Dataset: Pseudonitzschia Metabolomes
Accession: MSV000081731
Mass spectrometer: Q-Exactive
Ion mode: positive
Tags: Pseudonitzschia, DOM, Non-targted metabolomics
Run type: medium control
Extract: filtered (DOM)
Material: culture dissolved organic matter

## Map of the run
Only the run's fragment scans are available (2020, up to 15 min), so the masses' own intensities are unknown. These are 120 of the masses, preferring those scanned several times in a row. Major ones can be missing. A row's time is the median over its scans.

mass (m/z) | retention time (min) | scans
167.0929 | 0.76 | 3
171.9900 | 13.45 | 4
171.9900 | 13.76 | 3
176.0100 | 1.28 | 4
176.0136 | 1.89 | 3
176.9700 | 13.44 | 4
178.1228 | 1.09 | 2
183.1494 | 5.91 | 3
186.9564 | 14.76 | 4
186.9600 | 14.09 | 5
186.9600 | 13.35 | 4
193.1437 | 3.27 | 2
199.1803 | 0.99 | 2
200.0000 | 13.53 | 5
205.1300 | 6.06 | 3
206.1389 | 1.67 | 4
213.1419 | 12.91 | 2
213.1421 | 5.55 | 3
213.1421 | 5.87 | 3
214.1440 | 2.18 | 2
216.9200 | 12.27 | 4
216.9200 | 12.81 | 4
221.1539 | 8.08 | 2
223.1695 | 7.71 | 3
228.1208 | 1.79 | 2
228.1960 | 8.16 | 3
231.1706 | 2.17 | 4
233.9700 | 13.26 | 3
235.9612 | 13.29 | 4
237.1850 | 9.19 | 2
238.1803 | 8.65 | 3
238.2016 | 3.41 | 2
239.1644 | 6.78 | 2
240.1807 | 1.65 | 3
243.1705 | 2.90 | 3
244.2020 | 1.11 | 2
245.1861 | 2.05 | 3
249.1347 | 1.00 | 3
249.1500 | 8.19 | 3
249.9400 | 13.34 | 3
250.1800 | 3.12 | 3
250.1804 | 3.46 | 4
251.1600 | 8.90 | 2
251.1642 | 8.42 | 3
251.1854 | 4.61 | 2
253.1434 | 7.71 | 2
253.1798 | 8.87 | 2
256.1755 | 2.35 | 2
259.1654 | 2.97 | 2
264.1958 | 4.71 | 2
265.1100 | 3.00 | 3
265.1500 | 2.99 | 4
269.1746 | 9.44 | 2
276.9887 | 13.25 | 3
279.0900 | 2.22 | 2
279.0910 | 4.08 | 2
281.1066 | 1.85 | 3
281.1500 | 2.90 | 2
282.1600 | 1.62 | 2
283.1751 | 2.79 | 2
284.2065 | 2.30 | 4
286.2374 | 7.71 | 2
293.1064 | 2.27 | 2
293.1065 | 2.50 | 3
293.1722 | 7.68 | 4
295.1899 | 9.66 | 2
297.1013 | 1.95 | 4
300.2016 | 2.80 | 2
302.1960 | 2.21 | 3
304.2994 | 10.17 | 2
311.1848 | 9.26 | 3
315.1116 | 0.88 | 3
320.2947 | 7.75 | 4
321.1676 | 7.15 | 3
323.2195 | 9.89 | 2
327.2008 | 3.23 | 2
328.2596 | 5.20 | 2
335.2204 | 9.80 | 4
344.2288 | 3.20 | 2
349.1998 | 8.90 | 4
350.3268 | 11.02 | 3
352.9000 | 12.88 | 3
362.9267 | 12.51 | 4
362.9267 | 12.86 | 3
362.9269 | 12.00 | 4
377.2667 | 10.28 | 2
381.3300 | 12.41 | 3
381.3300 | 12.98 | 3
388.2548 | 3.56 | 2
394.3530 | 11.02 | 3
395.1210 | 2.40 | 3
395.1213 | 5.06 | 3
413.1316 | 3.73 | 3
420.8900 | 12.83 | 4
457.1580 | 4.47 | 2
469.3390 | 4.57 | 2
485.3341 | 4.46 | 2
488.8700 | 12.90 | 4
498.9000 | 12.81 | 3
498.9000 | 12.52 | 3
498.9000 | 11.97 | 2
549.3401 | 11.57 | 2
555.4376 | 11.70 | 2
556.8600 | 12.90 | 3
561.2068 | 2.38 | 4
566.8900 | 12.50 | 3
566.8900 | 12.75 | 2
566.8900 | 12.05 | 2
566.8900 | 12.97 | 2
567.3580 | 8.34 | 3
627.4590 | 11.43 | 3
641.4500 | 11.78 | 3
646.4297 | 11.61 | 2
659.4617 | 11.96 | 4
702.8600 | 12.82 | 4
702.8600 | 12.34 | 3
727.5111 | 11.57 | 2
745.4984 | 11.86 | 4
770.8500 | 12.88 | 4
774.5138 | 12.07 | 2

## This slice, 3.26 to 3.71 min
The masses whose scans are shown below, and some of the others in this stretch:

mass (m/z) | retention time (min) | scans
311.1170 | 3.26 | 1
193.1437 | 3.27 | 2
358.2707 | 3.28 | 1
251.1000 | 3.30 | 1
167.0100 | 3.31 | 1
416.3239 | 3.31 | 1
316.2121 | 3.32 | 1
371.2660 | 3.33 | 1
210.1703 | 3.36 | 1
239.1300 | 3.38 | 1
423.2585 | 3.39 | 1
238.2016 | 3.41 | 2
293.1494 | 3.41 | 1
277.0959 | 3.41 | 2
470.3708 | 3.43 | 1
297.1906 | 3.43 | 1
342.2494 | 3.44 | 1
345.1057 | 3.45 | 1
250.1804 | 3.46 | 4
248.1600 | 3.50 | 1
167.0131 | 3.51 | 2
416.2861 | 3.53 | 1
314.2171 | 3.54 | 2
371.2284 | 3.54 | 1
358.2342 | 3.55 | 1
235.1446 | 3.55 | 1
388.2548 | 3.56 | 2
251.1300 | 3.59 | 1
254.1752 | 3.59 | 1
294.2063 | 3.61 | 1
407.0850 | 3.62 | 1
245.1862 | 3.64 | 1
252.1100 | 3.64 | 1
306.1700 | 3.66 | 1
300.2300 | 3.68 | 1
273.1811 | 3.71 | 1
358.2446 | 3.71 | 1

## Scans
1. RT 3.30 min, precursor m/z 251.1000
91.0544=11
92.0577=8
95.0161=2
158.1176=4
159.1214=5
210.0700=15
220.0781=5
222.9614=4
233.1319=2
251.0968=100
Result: Small ions: 158.1176 C8H16NO2+, 91.0544 C7H7+. Often a marker: 91.0544 (benzyl or tropylium); isomers are possible. Formula: undetermined. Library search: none.

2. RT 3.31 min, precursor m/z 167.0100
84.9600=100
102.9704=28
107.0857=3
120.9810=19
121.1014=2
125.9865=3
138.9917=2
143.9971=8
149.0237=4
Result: Reads as calcium adduct ion (CaC3H8N2O2Na+).

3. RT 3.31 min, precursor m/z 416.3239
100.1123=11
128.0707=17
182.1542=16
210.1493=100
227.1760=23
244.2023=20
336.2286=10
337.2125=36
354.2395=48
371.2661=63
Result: Losses from the precursor: C2H7N to 371.2661. Small ions: 128.0707 C6H10NO2+, 100.1123 C6H14N+. Formula: undetermined. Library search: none.

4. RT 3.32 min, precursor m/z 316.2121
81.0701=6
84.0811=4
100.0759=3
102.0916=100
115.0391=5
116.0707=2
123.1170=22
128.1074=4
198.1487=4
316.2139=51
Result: C16H30NO5+; most likely C16H29NO5 as [M+H]+. No structure assigned. Class: Fatty Acyls.
Peaks:
  316.2139 C16H30NO5+ (precursor)
  198.1487 C11H20NO2+
  123.1170 C9H15+
  115.0391 C5H7O3+
  102.0916 C5H12NO+
  81.0701 C6H9+
Possible structures for C16H29NO5 [M+H]+ (probability):
  COC(=O)CCC(=O)OCCN1C(C)(C)CC(O)CC1(C)C, p=0.11
  CC1(C)CC(OC(=O)CCCC(=O)O)CC(C)(C)N1CCO (in silico), p=0.03
  COC(=O)CCC(=O)OC1CC(C)(C)N(CCO)C(C)(C)C1 (in silico), p=0.03
  not listed, p=0.83

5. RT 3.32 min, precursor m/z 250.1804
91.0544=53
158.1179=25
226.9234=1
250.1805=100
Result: C15H24NO2+; most likely C15H24NO2 as [M]+. No structure assigned.
Peaks:
  250.1805 C15H24NO2+ (precursor)
  158.1179 C8H16NO2+ (loss of C7H8)
  91.0544 C7H7+
Possible structures (probability):
  C[N+](C)(CCCCCC(=O)O)Cc1ccccc1 as [M]+ (in silico), p=0.21
  8-(benzylamino)octanoic acid, O=C(O)CCCCCCCNCc1ccccc1 as [M+H]+, p=0.03
  not listed, p=0.76

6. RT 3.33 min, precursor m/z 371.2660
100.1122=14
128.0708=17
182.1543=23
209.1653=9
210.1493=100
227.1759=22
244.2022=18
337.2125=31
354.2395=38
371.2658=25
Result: The ion is C18H35N4O4+.
Peaks:
  371.2658 C18H35N4O4+ (precursor)
  354.2395 C18H32N3O4+ (loss of NH3)
  244.2022 C12H26N3O2+
  227.1759 C12H23N2O2+
  210.1493 C12H20NO2+
  209.1653 C12H21N2O+
  182.1543 C11H20NO+
  128.0708 C6H10NO2+
  100.1122 C6H14N+

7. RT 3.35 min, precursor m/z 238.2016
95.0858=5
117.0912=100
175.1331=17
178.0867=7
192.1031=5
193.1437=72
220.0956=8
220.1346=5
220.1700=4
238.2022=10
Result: Best ion formula, uncertain: C11H28NO4+.
Peaks:
  238.2022 C11H28NO4+ (precursor)
  193.1437 C9H21O4+ (loss of C2H7N)
  175.1331 C9H19O3+
  117.0912 C6H13O2+
  95.0858 C7H11+

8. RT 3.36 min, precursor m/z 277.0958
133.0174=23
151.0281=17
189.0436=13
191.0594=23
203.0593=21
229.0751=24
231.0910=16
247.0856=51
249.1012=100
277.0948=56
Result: Reads as calcium adduct ion (CaC10H21O6+).

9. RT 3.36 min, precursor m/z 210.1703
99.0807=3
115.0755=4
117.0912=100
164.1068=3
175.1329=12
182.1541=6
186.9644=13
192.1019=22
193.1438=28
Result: C9H24NO4+; most likely C9H20O4 as [M+NH4]+. No structure assigned. Class: Organooxygen compounds.
Peaks:
  193.1438 C9H21O4+ (loss of NH3)
  175.1329 C9H19O3+ (loss of H2O + NH3)
  117.0912 C6H13O2+
  115.0755 C6H11O2+
Possible structures for C9H20O4 [M+NH4]+ (probability):
  1-[2-(2-hydroxypropoxy)propoxy]propan-2-ol, CC(O)COCC(C)OCC(C)O, p=0.12
  3-[3-(3-hydroxypropoxy)propoxy]propan-1-ol, OCCCOCCCOCCCO, p=0.08
  not listed, p=0.80

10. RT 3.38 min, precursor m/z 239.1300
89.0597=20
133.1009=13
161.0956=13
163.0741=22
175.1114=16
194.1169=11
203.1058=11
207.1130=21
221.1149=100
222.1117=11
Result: Small ions: 133.1009 C10H13+, 89.0597 C4H9O2+. Often a marker: 89.0597 (polyethylene glycol unit); isomers are possible. Formula: undetermined. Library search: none.

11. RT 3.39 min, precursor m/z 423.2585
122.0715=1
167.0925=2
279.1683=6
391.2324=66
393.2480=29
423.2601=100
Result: Best ion formula, uncertain: C19H36N4NaO5+.
Peaks:
  423.2601 C19H36N4NaO5+ (precursor)
  393.2480 C18H34N4NaO4+ (loss of CH2O)
  391.2324 C18H32N4NaO4+ (loss of CH4O)
  279.1683 C13H24N2NaO3+

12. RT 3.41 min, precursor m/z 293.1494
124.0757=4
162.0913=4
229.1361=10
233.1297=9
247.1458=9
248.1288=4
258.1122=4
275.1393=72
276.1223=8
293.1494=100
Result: The ion is C15H21N2O4+.
Peaks:
  293.1494 C15H21N2O4+ (precursor)
  275.1393 C15H19N2O3+ (loss of H2O)
  258.1122 C15H16NO3+ (loss of H2O + NH3)
  248.1288 C14H18NO3+ (loss of CH3NO)
  233.1297 C13H17N2O2+ (loss of C2H4O2)
  162.0913 C10H12NO+
  124.0757 C7H10NO+

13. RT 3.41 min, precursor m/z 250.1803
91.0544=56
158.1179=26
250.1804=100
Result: C15H24NO2+; most likely C15H24NO2 as [M]+. No structure assigned.
Peaks:
  250.1804 C15H24NO2+ (precursor)
  158.1179 C8H16NO2+ (loss of C7H8)
  91.0544 C7H7+
Possible structures (probability):
  C[N+](C)(CCCCCC(=O)O)Cc1ccccc1 as [M]+ (in silico), p=0.21
  8-(benzylamino)octanoic acid, O=C(O)CCCCCCCNCc1ccccc1 as [M+H]+, p=0.03
  not listed, p=0.76

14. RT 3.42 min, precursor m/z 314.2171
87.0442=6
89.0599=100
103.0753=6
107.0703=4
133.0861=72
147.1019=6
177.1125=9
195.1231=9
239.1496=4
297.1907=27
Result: C13H32NO7+; most likely C13H28O7 as [M+NH4]+. No structure assigned.
Peaks:
  297.1907 C13H29O7+ (loss of NH3)
  195.1231 C8H19O5+
  147.1019 C7H15O3+
  133.0861 C6H13O3+
  103.0753 C5H11O2+
  89.0599 C4H9O2+
  87.0442 C4H7O2+

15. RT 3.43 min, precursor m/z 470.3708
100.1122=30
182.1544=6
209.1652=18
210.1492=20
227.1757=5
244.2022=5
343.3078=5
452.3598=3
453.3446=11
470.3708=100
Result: C24H48N5O4+; most likely C24H47N5O4 as [M+H]+. No structure assigned.
Peaks:
  470.3708 C24H48N5O4+ (precursor)
  453.3446 C24H45N4O4+ (loss of NH3)
  452.3598 C24H46N5O3+ (loss of H2O)
  343.3078 C18H39N4O2+
  244.2022 C12H26N3O2+
  227.1757 C12H23N2O2+
  210.1492 C12H20NO2+
  209.1652 C12H21N2O+
  182.1544 C11H20NO+
  100.1122 C6H14N+

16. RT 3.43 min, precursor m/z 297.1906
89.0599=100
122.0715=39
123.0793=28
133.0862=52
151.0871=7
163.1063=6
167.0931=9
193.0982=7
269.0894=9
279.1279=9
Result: Best ion formula, uncertain: C13H29O7+. This ion alone may not settle the call.
Peaks:
  133.0862 C6H13O3+
  89.0599 C4H9O2+

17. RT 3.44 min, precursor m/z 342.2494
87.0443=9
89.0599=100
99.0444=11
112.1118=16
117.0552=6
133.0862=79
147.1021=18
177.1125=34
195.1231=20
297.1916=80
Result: C15H36NO7+; most likely C15H32O7 as [M+NH4]+. No structure assigned.
Peaks:
  297.1916 C13H29O7+ (loss of C2H7N)
  195.1231 C8H19O5+
  177.1125 C8H17O4+
  147.1021 C7H15O3+
  133.0862 C6H13O3+
  117.0552 C5H9O3+
  99.0444 C5H7O2+
  89.0599 C4H9O2+
  87.0443 C4H7O2+

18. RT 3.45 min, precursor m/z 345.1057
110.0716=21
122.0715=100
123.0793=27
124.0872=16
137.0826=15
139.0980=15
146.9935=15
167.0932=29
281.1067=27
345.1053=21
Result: Small ions: 167.0932 C7H11N4O+, 139.0980 C6H11N4+, 137.0826 C6H9N4+, 124.0872 C6H10N3+, 122.0715 C6H8N3+, 110.0716 C5H8N3+. Often a marker: 110.0716 (histidine immonium); isomers are possible. Formula: undetermined. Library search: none.

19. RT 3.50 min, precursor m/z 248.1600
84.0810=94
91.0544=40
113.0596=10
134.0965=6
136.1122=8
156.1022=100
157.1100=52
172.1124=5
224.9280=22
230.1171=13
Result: Small ions: 156.1022 C8H14NO2+, 113.0596 C6H9O2+, 84.0810 C5H10N+. Often a marker: 84.0810 (lysine or pipecolate immonium); isomers are possible. Formula: undetermined. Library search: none.

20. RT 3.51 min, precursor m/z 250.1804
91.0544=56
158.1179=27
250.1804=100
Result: C15H24NO2+; most likely C15H24NO2 as [M]+. No structure assigned.
Peaks:
  250.1804 C15H24NO2+ (precursor)
  158.1179 C8H16NO2+ (loss of C7H8)
  91.0544 C7H7+
Possible structures (probability):
  C[N+](C)(CCCCCC(=O)O)Cc1ccccc1 as [M]+ (in silico), p=0.21
  8-(benzylamino)octanoic acid, O=C(O)CCCCCCCNCc1ccccc1 as [M+H]+, p=0.03
  not listed, p=0.76

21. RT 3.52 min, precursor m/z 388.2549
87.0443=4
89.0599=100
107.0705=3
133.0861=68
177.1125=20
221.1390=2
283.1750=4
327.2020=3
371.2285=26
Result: Best structure, with high confidence: Octaethylene glycol, OCCOCCOCCOCCOCCOCCOCCOCCO (C16H34O9, [M+NH4]+). Class: Organooxygen compounds.
Peaks:
  371.2285 C16H35O9+ (loss of NH3)
  177.1125 C8H17O4+ (*CCOCCOCCOCCO)
  133.0861 C6H13O3+ (*CCOCCOCCO)
  89.0599 C4H9O2+ (*CCOCCO)
  87.0443 C4H7O2+
Possible structures for C16H34O9 [M+NH4]+ (probability):
  Octaethylene glycol, OCCOCCOCCOCCOCCOCCOCCOCCO, p=0.91
  not listed, p=0.09

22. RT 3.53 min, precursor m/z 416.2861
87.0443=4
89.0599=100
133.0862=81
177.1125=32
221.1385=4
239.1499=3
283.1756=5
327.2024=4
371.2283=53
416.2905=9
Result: C18H42NO9+; most likely C18H38O9 as [M+NH4]+. No structure assigned. Class: Organooxygen compounds.
Peaks:
  416.2905 C18H42NO9+ (precursor)
  371.2283 C16H35O9+ (loss of C2H7N)
  327.2024 C14H31O8+ (loss of C4H11NO)
  283.1756 C12H27O7+
  177.1125 C8H17O4+
  133.0862 C6H13O3+
  89.0599 C4H9O2+
  87.0443 C4H7O2+
Possible structures for C18H38O9 [M+NH4]+ (probability):
  3,6,9,12,15,18,21,24-octaoxahexacosan-1-ol, CCOCCOCCOCCOCCOCCOCCOCCOCCO, p=0.41
  not listed, p=0.59

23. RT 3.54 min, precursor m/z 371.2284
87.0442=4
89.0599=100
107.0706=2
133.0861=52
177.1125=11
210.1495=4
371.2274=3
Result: Appears at about the same time as scan 21, and together they fit one molecule, C16H34O9, as [M+NH4]+ there and [M+H]+ here. Best structure, with high confidence: Octaethylene glycol, OCCOCCOCCOCCOCCOCCOCCOCCO (C16H34O9, [M+H]+). Class: Organooxygen compounds.
Peaks:
  371.2274 C16H35O9+ (precursor)
  177.1125 C8H17O4+ (*CCOCCOCCOCCO)
  133.0861 C6H13O3+ (*CCOCCOCCO)
  89.0599 C4H9O2+ (*CCOCCO)
  87.0442 C4H7O2+
Possible structures for C16H34O9 [M+H]+ (probability):
  Octaethylene glycol, OCCOCCOCCOCCOCCOCCOCCOCCO, p=0.92
  not listed, p=0.08

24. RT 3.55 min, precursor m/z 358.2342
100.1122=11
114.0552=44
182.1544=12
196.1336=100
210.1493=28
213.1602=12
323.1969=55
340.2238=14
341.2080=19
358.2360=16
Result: C17H32N3O5+; most likely C17H31N3O5 as [M+H]+. No structure assigned.
Peaks:
  358.2360 C17H32N3O5+ (precursor)
  341.2080 C17H29N2O5+ (loss of NH3)
  340.2238 C17H30N3O4+ (loss of H2O)
  323.1969 C17H27N2O4+ (loss of H2O + NH3)
  213.1602 C11H21N2O2+
  210.1493 C12H20NO2+
  196.1336 C11H18NO2+
  182.1544 C11H20NO+
  114.0552 C5H8NO2+
  100.1122 C6H14N+

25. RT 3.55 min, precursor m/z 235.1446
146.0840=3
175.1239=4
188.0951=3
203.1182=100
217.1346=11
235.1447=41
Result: C13H19N2O2+; most likely C13H18N2O2 as [M+H]+. No structure assigned.
Peaks:
  235.1447 C13H19N2O2+ (precursor)
  217.1346 C13H17N2O+ (loss of H2O)
  203.1182 C12H15N2O+ (loss of CH4O)

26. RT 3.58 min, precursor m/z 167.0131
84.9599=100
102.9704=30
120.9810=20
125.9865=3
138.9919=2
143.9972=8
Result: Likely inorganic or metal-containing ion.

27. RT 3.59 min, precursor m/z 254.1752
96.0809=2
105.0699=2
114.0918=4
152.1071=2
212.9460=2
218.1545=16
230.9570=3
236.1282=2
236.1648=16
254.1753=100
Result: C14H24NO3+; most likely C14H23NO3 as [M+H]+. No structure assigned.
Peaks:
  254.1753 C14H24NO3+ (precursor)
  236.1648 C14H22NO2+ (loss of H2O)
  218.1545 C14H20NO+ (loss of 2 H2O)
  152.1071 C9H14NO+
  114.0918 C6H12NO+
  105.0699 C8H9+
  96.0809 C6H10N+

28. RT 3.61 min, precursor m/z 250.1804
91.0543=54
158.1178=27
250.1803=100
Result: C15H24NO2+; most likely C15H24NO2 as [M]+. No structure assigned.
Peaks:
  250.1803 C15H24NO2+ (precursor)
  158.1178 C8H16NO2+ (loss of C7H8)
  91.0543 C7H7+
Possible structures (probability):
  C[N+](C)(CCCCCC(=O)O)Cc1ccccc1 as [M]+ (in silico), p=0.21
  8-(benzylamino)octanoic acid, O=C(O)CCCCCCCNCc1ccccc1 as [M+H]+, p=0.03
  not listed, p=0.76

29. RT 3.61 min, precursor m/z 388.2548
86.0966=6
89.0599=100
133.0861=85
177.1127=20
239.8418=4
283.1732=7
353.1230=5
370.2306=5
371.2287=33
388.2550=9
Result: Best structure, with high confidence: Octaethylene glycol, OCCOCCOCCOCCOCCOCCOCCOCCO (C16H34O9, [M+NH4]+). Class: Organooxygen compounds.
Peaks:
  388.2550 C16H38NO9+ (precursor)
  371.2287 C16H35O9+ (loss of NH3)
  177.1127 C8H17O4+ (*CCOCCOCCOCCO)
  133.0861 C6H13O3+ (*CCOCCOCCO)
  89.0599 C4H9O2+ (*CCOCCO)
Possible structures for C16H34O9 [M+NH4]+ (probability):
  Octaethylene glycol, OCCOCCOCCOCCOCCOCCOCCOCCO, p=0.90
  not listed, p=0.10

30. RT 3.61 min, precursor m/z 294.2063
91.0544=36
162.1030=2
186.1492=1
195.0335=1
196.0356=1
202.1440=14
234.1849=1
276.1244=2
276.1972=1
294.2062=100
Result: Best ion formula, uncertain: C17H28NO3+.
Peaks:
  294.2062 C17H28NO3+ (precursor)
  202.1440 C10H20NO3+ (loss of C7H8)
  91.0544 C7H7+

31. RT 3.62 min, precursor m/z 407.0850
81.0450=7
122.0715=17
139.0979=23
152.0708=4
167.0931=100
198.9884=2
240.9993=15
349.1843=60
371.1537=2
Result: Small ions: 167.0931 C7H11N4O+, 139.0979 C6H11N4+, 122.0715 C6H8N3+, 81.0450 C4H5N2+. Formula: undetermined. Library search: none.

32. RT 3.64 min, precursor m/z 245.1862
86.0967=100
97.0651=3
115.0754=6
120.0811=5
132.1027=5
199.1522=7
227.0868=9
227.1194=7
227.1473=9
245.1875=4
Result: C12H25N2O3+; most likely C12H24N2O3 as [M+H]+. No structure assigned. Class: Carboxylic acids and derivatives.
Peaks:
  245.1875 C12H25N2O3+ (precursor)
  132.1027 C6H14NO2+
  120.0811 C8H10N+
  115.0754 C6H11O2+
  86.0967 C5H12N+

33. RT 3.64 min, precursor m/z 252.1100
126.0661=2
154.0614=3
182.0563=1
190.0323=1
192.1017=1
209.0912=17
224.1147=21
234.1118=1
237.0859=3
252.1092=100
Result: Losses from the precursor: CO to 224.1147. Ranked ion formulas (unconfirmed): C10H14N5O3+, score 0.77. Top candidate: [M+H]+ of C10H13N5O3. Assuming C10H14N5O3+: fragment formulas: 224.1147 C9H14N5O2+, 182.0563 C7H8N3O3+, 154.0614 C6H8N3O2+, 126.0661 C5H8N3O+. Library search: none.

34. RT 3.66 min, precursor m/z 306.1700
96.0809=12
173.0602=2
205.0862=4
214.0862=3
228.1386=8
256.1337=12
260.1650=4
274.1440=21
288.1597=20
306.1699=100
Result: C17H24NO4+; most likely C17H23NO4 as [M+H]+. No structure assigned.
Peaks:
  306.1699 C17H24NO4+ (precursor)
  288.1597 C17H22NO3+ (loss of H2O)
  274.1440 C16H20NO3+ (loss of CH4O)
  260.1650 C16H22NO2+ (loss of CH2O2)
  256.1337 C16H18NO2+
  228.1386 C15H18NO+ (loss of C2H6O3)
  205.0862 C12H13O3+
  173.0602 C11H9O2+
  96.0809 C6H10N+

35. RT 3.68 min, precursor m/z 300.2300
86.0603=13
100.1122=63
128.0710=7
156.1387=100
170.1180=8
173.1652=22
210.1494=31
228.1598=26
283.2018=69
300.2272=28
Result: C15H30N3O3+; most likely C15H29N3O3 as [M+H]+. No structure assigned.
Peaks:
  300.2272 C15H30N3O3+ (precursor)
  283.2018 C15H27N2O3+ (loss of NH3)
  228.1598 C12H22NO3+ (loss of C3H8N2)
  210.1494 C12H20NO2+ (loss of C3H10N2O)
  173.1652 C9H21N2O+
  170.1180 C9H16NO2+
  156.1387 C9H18NO+
  128.0710 C6H10NO2+
  100.1122 C6H14N+
  86.0603 C4H8NO+

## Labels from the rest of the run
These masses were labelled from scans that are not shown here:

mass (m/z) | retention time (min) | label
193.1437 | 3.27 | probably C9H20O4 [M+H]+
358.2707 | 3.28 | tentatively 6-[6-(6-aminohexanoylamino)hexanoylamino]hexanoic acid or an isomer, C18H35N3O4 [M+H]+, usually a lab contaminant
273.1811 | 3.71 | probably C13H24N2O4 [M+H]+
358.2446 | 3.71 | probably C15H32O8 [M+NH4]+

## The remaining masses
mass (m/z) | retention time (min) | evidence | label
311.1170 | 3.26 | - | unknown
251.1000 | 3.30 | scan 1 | unknown
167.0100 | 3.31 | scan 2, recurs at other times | probably a calcium adduct ion (perhaps background, or a peak's tail)
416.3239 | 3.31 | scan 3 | unknown
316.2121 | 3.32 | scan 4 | probably C16H29NO5 [M+H]+
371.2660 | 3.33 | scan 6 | C18H35N4O4+
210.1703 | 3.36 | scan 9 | probably C9H20O4 [M+NH4]+
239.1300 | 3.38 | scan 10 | unknown
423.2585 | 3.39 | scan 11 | tentatively C19H36N4NaO5+
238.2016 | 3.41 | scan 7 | tentatively C11H28NO4+
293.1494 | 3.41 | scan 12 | C15H21N2O4+
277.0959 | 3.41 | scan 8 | probably a calcium adduct ion
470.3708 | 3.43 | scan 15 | probably C24H47N5O4 [M+H]+
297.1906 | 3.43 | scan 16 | tentatively C13H29O7+
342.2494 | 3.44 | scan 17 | probably C15H32O7 [M+NH4]+
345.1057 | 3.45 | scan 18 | unknown
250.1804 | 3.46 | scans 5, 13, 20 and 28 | probably C15H24NO2 [M]+
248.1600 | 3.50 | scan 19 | unknown
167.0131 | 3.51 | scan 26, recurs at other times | probably an inorganic or metal-containing ion (perhaps background, or a peak's tail)
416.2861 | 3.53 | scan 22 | probably C18H38O9 [M+NH4]+, in a PEG-type series, so probably a contaminant
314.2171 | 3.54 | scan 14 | probably C13H28O7 [M+NH4]+
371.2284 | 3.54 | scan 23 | Octaethylene glycol, C16H34O9 [M+H]+, usually a lab contaminant
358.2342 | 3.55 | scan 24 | probably C17H31N3O5 [M+H]+
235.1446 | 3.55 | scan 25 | probably C13H18N2O2 [M+H]+
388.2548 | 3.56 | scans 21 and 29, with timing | probably [M+NH4]+ of the molecule that gives 371.2284 (Octaethylene glycol), usually a lab contaminant
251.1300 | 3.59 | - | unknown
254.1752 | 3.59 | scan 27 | probably C14H23NO3 [M+H]+
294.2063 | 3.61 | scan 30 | tentatively C17H28NO3+
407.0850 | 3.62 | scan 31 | unknown
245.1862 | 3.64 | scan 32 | probably C12H24N2O3 [M+H]+
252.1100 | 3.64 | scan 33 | unknown
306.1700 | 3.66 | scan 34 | probably C17H23NO4 [M+H]+
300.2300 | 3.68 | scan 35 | probably C15H29N3O3 [M+H]+

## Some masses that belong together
- At 3.54 min, 2 masses probably come from one molecule, Octaethylene glycol (C16H34O9), usually a lab contaminant: 371.2284 [M+H]+ and 388.2548 [M+NH4]+.